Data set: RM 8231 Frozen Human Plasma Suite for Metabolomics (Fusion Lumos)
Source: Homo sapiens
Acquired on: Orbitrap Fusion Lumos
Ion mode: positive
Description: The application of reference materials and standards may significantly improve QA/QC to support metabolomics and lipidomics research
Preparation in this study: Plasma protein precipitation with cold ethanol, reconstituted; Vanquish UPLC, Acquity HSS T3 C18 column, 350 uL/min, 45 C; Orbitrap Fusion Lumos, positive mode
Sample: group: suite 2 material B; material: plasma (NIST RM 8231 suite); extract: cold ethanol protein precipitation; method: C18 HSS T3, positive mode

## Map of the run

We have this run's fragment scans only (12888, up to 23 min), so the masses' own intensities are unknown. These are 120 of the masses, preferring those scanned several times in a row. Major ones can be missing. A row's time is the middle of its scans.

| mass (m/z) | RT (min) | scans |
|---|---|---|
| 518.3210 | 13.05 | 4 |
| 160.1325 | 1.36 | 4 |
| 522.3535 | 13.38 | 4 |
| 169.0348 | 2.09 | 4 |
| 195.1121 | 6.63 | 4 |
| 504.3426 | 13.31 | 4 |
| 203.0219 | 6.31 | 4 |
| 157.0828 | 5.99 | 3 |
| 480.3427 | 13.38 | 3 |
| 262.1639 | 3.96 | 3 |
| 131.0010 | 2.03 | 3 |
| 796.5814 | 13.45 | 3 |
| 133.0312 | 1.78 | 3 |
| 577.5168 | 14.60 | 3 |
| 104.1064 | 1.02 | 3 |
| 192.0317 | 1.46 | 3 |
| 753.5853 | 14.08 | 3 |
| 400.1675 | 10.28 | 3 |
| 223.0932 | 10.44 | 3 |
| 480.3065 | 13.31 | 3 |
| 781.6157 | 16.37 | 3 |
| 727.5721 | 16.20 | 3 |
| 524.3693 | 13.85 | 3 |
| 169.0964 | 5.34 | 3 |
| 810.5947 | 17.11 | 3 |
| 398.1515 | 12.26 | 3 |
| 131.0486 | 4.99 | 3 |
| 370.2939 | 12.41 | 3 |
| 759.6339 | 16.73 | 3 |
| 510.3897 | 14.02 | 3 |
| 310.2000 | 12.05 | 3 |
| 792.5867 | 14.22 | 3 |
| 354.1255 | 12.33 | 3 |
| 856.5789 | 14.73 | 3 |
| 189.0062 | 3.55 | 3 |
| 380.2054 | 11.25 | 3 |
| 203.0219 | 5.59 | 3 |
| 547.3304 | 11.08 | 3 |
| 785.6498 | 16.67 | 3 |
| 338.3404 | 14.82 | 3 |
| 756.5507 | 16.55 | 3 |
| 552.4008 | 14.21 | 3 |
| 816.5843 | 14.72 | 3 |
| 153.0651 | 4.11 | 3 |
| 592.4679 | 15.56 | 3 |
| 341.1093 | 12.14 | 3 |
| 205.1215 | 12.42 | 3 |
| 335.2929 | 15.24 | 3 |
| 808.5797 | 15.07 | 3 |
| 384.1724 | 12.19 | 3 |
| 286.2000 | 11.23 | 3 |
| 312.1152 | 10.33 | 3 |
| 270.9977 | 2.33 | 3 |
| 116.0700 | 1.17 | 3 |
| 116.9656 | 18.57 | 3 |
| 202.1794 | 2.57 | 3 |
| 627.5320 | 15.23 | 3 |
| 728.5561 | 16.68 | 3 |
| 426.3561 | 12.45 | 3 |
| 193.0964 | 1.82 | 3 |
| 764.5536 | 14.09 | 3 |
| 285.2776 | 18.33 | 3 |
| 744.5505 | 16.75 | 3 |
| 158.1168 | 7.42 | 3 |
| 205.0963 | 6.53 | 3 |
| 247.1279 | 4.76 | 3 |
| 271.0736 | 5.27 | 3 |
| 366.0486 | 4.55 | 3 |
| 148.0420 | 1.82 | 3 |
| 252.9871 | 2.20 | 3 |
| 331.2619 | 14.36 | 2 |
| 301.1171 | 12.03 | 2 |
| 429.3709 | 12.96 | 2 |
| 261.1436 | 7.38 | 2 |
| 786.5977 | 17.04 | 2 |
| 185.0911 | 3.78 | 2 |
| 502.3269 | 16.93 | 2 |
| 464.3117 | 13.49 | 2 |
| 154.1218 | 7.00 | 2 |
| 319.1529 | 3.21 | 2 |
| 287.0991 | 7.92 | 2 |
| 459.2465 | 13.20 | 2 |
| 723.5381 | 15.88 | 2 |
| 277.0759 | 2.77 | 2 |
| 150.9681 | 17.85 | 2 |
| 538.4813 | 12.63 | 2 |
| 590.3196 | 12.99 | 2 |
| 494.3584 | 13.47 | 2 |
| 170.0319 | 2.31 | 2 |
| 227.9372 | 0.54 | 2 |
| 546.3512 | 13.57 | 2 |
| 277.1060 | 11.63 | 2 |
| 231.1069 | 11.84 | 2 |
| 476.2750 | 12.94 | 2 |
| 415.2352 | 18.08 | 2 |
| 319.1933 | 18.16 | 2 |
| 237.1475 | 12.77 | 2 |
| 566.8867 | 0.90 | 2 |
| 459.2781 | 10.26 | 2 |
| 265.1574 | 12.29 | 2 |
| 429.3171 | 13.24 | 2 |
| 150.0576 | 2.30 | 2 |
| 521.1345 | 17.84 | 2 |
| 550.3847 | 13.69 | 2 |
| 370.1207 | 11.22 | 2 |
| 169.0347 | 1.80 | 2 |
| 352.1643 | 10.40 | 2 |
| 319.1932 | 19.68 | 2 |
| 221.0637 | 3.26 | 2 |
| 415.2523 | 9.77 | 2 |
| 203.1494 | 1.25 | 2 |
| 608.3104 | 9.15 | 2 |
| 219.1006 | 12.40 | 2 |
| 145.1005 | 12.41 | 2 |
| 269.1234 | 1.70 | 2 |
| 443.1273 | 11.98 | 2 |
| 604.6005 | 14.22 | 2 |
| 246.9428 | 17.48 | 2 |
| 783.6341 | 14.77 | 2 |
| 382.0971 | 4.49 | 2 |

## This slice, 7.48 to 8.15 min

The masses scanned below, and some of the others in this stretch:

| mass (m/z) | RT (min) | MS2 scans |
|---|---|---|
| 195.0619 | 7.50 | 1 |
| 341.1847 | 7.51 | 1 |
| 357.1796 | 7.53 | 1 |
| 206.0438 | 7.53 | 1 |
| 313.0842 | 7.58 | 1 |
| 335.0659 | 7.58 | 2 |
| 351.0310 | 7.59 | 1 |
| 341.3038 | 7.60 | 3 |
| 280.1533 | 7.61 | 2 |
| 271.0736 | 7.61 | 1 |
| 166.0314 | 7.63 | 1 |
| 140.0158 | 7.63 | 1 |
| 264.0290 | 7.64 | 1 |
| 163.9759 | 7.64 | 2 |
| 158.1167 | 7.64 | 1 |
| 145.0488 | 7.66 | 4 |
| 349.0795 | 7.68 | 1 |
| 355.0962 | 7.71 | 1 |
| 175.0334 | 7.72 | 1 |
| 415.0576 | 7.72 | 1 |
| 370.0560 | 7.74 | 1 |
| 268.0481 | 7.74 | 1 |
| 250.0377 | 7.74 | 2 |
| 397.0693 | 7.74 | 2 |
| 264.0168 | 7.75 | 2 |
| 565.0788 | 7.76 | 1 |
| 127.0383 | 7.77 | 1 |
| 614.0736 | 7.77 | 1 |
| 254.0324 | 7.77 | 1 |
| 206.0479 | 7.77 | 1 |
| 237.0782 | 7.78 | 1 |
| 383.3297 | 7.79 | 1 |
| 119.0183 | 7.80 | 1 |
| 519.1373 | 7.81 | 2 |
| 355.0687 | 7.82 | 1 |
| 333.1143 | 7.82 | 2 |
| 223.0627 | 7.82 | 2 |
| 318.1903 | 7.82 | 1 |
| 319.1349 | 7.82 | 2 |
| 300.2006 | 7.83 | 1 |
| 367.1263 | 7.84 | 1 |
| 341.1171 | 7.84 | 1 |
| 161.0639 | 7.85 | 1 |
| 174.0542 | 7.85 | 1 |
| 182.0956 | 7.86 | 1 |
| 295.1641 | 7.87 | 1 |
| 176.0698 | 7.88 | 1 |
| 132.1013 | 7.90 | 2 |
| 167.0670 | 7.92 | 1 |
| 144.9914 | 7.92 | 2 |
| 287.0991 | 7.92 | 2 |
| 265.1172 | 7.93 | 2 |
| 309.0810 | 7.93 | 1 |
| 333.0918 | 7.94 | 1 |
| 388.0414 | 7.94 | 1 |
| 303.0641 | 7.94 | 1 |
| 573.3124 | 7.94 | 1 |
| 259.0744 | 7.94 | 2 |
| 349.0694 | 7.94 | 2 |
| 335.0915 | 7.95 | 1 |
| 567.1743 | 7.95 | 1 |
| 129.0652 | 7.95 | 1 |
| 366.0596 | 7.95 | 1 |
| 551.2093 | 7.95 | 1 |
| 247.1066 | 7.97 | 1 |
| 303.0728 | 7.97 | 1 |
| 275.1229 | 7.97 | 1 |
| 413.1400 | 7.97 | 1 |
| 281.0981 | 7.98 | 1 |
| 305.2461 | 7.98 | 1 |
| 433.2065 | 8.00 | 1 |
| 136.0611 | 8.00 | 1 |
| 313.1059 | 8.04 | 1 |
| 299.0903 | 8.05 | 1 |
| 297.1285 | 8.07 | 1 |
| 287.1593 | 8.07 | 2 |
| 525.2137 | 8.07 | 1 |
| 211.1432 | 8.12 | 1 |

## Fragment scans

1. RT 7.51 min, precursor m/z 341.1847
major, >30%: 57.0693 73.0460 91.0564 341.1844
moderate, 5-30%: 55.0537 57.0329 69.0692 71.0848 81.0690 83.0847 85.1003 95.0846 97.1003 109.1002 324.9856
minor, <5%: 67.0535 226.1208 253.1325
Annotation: Tentative composition C20H25N2O3+.

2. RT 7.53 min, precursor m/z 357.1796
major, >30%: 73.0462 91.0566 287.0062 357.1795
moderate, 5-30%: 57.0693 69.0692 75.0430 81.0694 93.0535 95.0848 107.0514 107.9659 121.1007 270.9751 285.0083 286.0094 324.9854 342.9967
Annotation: Low-mass fragments fit 121.1007 C9H13+, 93.0535 C3H9O3+, 75.0430 C3H7O2+, 69.0692 C5H9+, 57.0693 C4H9+.

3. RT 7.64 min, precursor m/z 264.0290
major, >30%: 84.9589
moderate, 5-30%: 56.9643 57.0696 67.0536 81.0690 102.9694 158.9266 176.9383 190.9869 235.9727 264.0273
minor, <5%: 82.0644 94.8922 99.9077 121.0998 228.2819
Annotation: Formula candidates: C10H11NNaO4S+, score 0.15. Low-mass fragments fit 57.0696 C4H9+.

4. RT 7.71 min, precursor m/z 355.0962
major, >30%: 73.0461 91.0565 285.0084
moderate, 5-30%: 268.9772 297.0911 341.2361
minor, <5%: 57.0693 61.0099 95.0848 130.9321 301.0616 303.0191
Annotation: Likely siloxane background ion.

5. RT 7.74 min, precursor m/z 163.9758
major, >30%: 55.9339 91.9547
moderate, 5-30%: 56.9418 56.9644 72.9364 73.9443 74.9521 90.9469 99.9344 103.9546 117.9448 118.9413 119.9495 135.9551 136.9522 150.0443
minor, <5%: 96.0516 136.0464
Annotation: Likely inorganic or metal-containing ion.

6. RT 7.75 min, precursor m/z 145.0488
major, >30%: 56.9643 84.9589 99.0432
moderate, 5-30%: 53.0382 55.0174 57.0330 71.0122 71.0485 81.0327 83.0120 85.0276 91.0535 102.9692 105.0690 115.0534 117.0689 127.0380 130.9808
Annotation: The ion is C6H9O4+. Much of the strong signal is not assigned to this ion.

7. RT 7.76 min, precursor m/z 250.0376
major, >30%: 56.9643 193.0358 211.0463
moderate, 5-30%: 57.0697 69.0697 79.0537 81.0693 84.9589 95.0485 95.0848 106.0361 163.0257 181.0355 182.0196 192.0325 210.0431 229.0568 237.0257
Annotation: Likely calcium adduct ion: CaC10H12NO4+. This scan alone may not settle the call.

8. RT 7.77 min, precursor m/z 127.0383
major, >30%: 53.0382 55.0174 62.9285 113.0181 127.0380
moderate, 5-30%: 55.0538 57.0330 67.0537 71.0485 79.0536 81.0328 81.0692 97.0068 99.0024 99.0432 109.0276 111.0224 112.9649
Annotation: Assigned ions: 81.0328 C5H5O+, 55.0174 C3H3O+, 53.0382 C4H5+. The ion is C6H7O3+.

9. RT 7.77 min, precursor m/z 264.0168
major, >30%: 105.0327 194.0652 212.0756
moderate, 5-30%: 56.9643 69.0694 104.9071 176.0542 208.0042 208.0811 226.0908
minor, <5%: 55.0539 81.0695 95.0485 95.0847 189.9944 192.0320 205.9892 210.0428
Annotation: Likely calcium adduct ion: CaC10H10NO5+. This scan alone may not settle the call.

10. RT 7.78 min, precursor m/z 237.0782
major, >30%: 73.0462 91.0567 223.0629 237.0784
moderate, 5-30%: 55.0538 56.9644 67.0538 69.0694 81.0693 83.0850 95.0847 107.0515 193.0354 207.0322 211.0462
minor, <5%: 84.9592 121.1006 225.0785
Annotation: Likely siloxane background ion.

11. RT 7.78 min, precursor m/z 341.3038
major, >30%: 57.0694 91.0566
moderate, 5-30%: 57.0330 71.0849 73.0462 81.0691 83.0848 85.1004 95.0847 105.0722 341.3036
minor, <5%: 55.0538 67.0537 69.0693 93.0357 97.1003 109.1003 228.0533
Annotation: The ion is C21H41O3+. Much of the strong signal is not assigned to this ion.

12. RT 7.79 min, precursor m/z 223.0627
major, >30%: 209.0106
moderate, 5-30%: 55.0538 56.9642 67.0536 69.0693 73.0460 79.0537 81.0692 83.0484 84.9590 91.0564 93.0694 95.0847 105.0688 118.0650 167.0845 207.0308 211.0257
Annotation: Low-mass fragments fit 95.0847 C7H11+, 93.0694 C7H9+, 81.0692 C6H9+, 79.0537 C6H7+, 67.0536 C5H7+.

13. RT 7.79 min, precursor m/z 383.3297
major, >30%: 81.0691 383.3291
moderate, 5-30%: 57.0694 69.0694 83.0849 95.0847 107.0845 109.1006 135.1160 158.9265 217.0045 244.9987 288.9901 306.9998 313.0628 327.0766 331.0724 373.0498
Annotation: Peaks explained: 95.0847 C7H11+, 81.0691 C6H9+, 57.0694 C4H9+. Tentative composition C27H43O+.
Structure candidates for C27H42O [M+H]+, most likely first:
3,5-cholestadien-7-one, CC(C)CCCC(C)C1CCC2C3C(=O)C=C4C=CCCC4(C)C3CCC12C: 0.14
CC(C)CCCC(C)C1CCC2C3C(C=O)=C4C=CCCC4(C)C3CCC12C: 0.08
CC(C)CCCC(C)C1CCC2C3C=CC4CC(=O)C=CC4(C)C3CCC12C: 0.06
something else: 0.72

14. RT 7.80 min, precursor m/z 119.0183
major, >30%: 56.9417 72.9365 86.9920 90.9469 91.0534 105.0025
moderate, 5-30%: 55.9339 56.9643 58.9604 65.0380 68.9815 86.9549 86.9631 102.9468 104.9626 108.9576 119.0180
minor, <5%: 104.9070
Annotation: Likely inorganic or metal-containing ion.

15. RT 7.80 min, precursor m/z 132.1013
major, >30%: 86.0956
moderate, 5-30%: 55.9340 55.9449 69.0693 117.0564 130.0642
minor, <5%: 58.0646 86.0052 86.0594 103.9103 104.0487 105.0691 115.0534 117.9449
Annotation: [M+H]+ of C6H13NO2; a weak lead is Isoleucine, CCC(C)C(N)C(=O)O or something close to it. Likely class: Carboxylic acids and derivatives.

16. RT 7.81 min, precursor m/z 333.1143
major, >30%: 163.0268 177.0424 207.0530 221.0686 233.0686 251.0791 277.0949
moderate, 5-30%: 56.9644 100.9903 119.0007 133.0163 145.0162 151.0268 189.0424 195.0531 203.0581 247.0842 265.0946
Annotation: Likely calcium adduct ion: CaC12H25N2O4S+.

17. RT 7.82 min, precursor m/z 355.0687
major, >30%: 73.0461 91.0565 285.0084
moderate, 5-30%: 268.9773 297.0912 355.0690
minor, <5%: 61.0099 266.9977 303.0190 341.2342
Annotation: Likely siloxane background ion.

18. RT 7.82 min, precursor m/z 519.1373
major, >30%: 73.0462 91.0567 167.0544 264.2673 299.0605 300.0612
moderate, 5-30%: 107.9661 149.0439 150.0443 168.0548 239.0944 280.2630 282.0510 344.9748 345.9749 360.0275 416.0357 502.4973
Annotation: Likely siloxane background ion. This scan alone may not settle the call.

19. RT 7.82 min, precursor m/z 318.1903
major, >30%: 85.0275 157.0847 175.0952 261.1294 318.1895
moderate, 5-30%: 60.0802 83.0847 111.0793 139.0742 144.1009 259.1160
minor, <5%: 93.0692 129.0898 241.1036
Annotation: [M+H]+ of CAR 8:1;O2, C15H27NO6 (rule-based lipid annotation). The places of the oxygens and of any double bond are not determined.

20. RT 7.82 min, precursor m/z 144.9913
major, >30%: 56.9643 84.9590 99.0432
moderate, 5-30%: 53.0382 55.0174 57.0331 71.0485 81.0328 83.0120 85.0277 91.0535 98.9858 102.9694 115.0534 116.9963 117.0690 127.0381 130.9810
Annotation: Low-mass fragments fit 83.0120 C4H3O2+.

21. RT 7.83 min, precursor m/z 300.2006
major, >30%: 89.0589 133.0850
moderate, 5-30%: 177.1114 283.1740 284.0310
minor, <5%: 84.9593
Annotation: C12H26O7, seen as [M+NH4]+; assigned to Hexaethylene glycol, OCCOCCOCCOCCOCCOCCO. Likely class: Organooxygen compounds.
Structure candidates for C12H26O7 [M+NH4]+, most likely first:
Hexaethylene glycol, OCCOCCOCCOCCOCCOCCO: 0.92
something else: 0.08

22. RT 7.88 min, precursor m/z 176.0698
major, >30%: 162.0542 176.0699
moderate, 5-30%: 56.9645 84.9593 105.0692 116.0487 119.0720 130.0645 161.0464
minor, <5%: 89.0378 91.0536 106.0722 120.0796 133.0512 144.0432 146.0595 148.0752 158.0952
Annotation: Likely formula C10H9NO2 ([M+H]+, ion C10H10NO2+).
Structure candidates for C10H9NO2 [M+H]+, most likely first:
2-methoxyquinolin-8-ol, COc1ccc2cccc(O)c2n1: 0.15
something else: 0.85

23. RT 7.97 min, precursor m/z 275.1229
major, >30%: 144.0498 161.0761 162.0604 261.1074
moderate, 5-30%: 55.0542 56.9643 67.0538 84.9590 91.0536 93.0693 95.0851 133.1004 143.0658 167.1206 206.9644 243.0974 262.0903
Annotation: Low-mass fragments fit 133.1004 C10H13+, 93.0693 C7H9+, 91.0536 C7H7+, 67.0538 C5H7+, 55.0542 C4H7+. Commonly read as 91.0536 (benzyl or tropylium), though other structures fit.

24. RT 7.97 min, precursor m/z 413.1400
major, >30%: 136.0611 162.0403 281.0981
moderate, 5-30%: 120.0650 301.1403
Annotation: Marker ions: 136.0611 protonated adenine. C15H20N6O8, seen as [M+H]+. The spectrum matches N6-Threonylcarbamoyladenosine, CC(O)C(NC(=O)Nc1ncnc2c1ncn2C1OC(CO)C(O)C1O)C(=O)O (MSI level 2).

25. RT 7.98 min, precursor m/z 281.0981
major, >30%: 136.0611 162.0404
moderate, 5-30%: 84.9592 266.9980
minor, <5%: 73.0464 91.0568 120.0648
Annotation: [M+H]+ of C10H12N6O4; best candidate, uncertain: 3-hydroxy-2-(7H-purin-6-ylcarbamoylamino)butanoic acid, CC(O)C(NC(=O)Nc1ncnc2nc[nH]c12)C(=O)O.
Structure candidates for C10H12N6O4 [M+H]+, most likely first:
3-hydroxy-2-(7H-purin-6-ylcarbamoylamino)butanoic acid, CC(O)C(NC(=O)Nc1ncnc2nc[nH]c12)C(=O)O: 0.65
something else: 0.35

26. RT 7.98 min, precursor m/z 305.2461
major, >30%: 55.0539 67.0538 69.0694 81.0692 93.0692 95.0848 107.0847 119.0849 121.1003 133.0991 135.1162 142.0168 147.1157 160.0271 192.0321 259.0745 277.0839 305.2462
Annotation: Assigned ions: 93.0692 C7H9+, 81.0692 C6H9+. The ion is C20H33O2+.

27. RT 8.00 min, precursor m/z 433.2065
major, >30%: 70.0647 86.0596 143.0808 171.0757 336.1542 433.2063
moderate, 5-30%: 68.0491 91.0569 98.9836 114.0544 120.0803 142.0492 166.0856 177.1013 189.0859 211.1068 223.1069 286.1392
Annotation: Fragment formulas: 86.0596 C4H8NO+, 70.0647 C4H8N+. Likely formula C21H28N4O6 ([M+H]+, ion C21H29N4O6+).
Structure candidates for C21H28N4O6 [M+H]+, most likely first:
O=C(CNC(=O)C1CC(O)CN1C(=O)C1CCCN1)NC(Cc1ccccc1)C(=O)O (in silico): 0.21
something else: 0.79

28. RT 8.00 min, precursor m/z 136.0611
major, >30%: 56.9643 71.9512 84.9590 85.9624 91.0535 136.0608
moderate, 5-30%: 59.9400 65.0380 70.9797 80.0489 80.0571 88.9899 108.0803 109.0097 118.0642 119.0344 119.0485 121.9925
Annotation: The ion is C5H6N5+. Much of the strong signal is not assigned to this ion.

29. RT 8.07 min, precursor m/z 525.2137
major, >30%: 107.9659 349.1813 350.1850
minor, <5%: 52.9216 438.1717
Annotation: Formula candidates: C26H37O9S+, score 0.37. Precursor loses C6H8O6 to 349.1813.

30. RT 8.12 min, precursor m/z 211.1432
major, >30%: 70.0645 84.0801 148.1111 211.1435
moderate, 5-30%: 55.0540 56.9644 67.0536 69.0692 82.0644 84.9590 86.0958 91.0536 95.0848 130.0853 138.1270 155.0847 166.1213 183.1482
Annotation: Assigned ions: 148.1111 C10H14N+, 84.0801 C5H10N+, 82.0644 C5H8N+, 70.0645 C4H8N+. The ion is C11H19N2O2+. Likely class: Carboxylic acids and derivatives.
Structure candidates for C11H18N2O2 [M+H]+, most likely first:
NC(CCCCNC1=CC=CC1)C(=O)O (in silico): 0.11
NC(CCCCN1C=CC=CC1)C(=O)O (in silico): 0.06
something else: 0.83

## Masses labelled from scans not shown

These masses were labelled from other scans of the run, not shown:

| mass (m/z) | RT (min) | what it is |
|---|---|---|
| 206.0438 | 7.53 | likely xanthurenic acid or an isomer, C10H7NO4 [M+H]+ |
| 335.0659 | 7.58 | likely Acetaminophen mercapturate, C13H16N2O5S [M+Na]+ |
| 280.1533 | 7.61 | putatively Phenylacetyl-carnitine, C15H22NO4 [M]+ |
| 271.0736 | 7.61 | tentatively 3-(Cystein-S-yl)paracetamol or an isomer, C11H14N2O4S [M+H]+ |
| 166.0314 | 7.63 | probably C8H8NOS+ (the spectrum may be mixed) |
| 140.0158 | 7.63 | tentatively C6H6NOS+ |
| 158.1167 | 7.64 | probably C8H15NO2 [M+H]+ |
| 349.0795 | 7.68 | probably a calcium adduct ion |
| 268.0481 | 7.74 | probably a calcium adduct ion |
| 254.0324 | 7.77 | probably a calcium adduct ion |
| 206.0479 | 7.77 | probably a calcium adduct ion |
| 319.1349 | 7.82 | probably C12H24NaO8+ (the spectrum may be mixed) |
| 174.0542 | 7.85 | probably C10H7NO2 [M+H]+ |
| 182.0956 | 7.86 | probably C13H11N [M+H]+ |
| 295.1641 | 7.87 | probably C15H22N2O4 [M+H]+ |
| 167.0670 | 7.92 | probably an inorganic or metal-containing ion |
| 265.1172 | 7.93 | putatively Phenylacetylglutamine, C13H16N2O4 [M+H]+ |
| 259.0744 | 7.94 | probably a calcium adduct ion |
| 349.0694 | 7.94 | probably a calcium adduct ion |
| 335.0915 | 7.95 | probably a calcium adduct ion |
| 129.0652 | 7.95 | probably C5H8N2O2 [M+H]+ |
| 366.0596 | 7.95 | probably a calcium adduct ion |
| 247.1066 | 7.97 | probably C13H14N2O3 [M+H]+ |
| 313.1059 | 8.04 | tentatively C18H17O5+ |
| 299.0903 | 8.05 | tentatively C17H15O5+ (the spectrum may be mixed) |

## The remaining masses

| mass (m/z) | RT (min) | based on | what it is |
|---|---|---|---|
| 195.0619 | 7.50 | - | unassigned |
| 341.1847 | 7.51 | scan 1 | tentatively C20H25N2O3+ |
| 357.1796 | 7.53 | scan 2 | unassigned |
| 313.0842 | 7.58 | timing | probably [M+H]+ of the molecule that gives 335.0659 (likely Acetaminophen mercapturate) |
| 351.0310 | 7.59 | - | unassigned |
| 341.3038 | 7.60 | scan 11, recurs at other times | probably C21H41O3+ (the spectrum may be mixed) (perhaps background, or a peak's tail) |
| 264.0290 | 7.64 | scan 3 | unassigned |
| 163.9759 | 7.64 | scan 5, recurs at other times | probably an inorganic or metal-containing ion (perhaps background, or a peak's tail) |
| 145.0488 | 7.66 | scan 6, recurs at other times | probably C6H9O4+ (the spectrum may be mixed) (perhaps background, or a peak's tail) |
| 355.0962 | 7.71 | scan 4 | probably a siloxane background ion |
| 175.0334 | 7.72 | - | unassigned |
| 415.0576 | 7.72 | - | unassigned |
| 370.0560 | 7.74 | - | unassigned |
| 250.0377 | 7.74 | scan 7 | probably a calcium adduct ion |
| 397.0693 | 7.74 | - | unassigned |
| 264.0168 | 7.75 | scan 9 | probably a calcium adduct ion |
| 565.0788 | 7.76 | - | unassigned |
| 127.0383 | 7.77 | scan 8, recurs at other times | probably C6H7O3+ (perhaps background, or a peak's tail) |
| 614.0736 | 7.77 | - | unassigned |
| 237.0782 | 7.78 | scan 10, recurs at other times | probably a siloxane background ion (perhaps background, or a peak's tail) |
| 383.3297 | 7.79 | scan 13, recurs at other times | tentatively C27H43O+ (perhaps background, or a peak's tail) |
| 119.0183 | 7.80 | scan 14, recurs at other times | probably an inorganic or metal-containing ion (perhaps background, or a peak's tail) |
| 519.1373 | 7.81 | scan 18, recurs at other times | probably a siloxane background ion (perhaps background, or a peak's tail) |
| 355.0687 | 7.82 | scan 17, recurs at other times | probably a siloxane background ion (perhaps background, or a peak's tail) |
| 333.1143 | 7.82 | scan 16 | probably a calcium adduct ion |
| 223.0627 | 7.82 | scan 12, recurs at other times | unassigned (perhaps background, or a peak's tail) |
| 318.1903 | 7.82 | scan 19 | CAR 8:1;O2, C15H27NO6 [M+H]+ |
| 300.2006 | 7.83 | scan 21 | Hexaethylene glycol, C12H26O7 [M+NH4]+, usually a lab contaminant |
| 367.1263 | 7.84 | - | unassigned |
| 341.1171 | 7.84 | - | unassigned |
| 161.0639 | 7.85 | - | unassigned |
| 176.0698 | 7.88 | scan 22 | probably C10H9NO2 [M+H]+ |
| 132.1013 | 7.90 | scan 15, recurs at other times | tentatively Isoleucine or an isomer, C6H13NO2 [M+H]+ (perhaps background, or a peak's tail) |
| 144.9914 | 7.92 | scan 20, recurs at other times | unassigned (perhaps background, or a peak's tail) |
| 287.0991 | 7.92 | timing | probably [M+Na]+ of the molecule that gives 265.1172 (putatively Phenylacetylglutamine) |
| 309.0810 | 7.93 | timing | probably [M+2Na-H]+ of the molecule that gives 265.1172 (putatively Phenylacetylglutamine) |
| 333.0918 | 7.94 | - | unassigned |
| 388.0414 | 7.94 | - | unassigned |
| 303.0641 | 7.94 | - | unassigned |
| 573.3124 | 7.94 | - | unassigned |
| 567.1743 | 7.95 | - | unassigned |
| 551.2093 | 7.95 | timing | probably [2M+Na]+ of the molecule that gives 265.1172 (putatively Phenylacetylglutamine) |
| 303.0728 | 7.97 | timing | probably [M+K]+ of the molecule that gives 265.1172 (putatively Phenylacetylglutamine) |
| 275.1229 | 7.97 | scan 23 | unassigned |
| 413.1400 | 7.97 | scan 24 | putatively N6-Threonylcarbamoyladenosine, C15H20N6O8 [M+H]+ |
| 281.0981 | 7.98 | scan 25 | tentatively 3-hydroxy-2-(7H-purin-6-ylcarbamoylamino)butanoic acid, C10H12N6O4 [M+H]+ |
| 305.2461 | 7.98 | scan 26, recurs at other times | C20H33O2+ (perhaps background, or a peak's tail) |
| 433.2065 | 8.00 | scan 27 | probably C21H28N4O6 [M+H]+ |
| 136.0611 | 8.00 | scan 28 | probably C5H6N5+ (the spectrum may be mixed) |
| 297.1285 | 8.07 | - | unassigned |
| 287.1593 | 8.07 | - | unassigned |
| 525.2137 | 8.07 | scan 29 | unassigned |
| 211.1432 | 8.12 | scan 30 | C11H19N2O2+ |

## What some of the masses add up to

- At 7.58 min, 2 masses probably come from one molecule, likely Acetaminophen mercapturate (C13H16N2O5S): 335.0659 [M+Na]+ and 313.0842 [M+H]+.
- At 7.93 min, 5 masses probably come from one molecule, putatively Phenylacetylglutamine (C13H16N2O4): 265.1172 [M+H]+, 287.0991 [M+Na]+, 303.0728 [M+K]+, 309.0810 [M+2Na-H]+ and 551.2093 [2M+Na]+.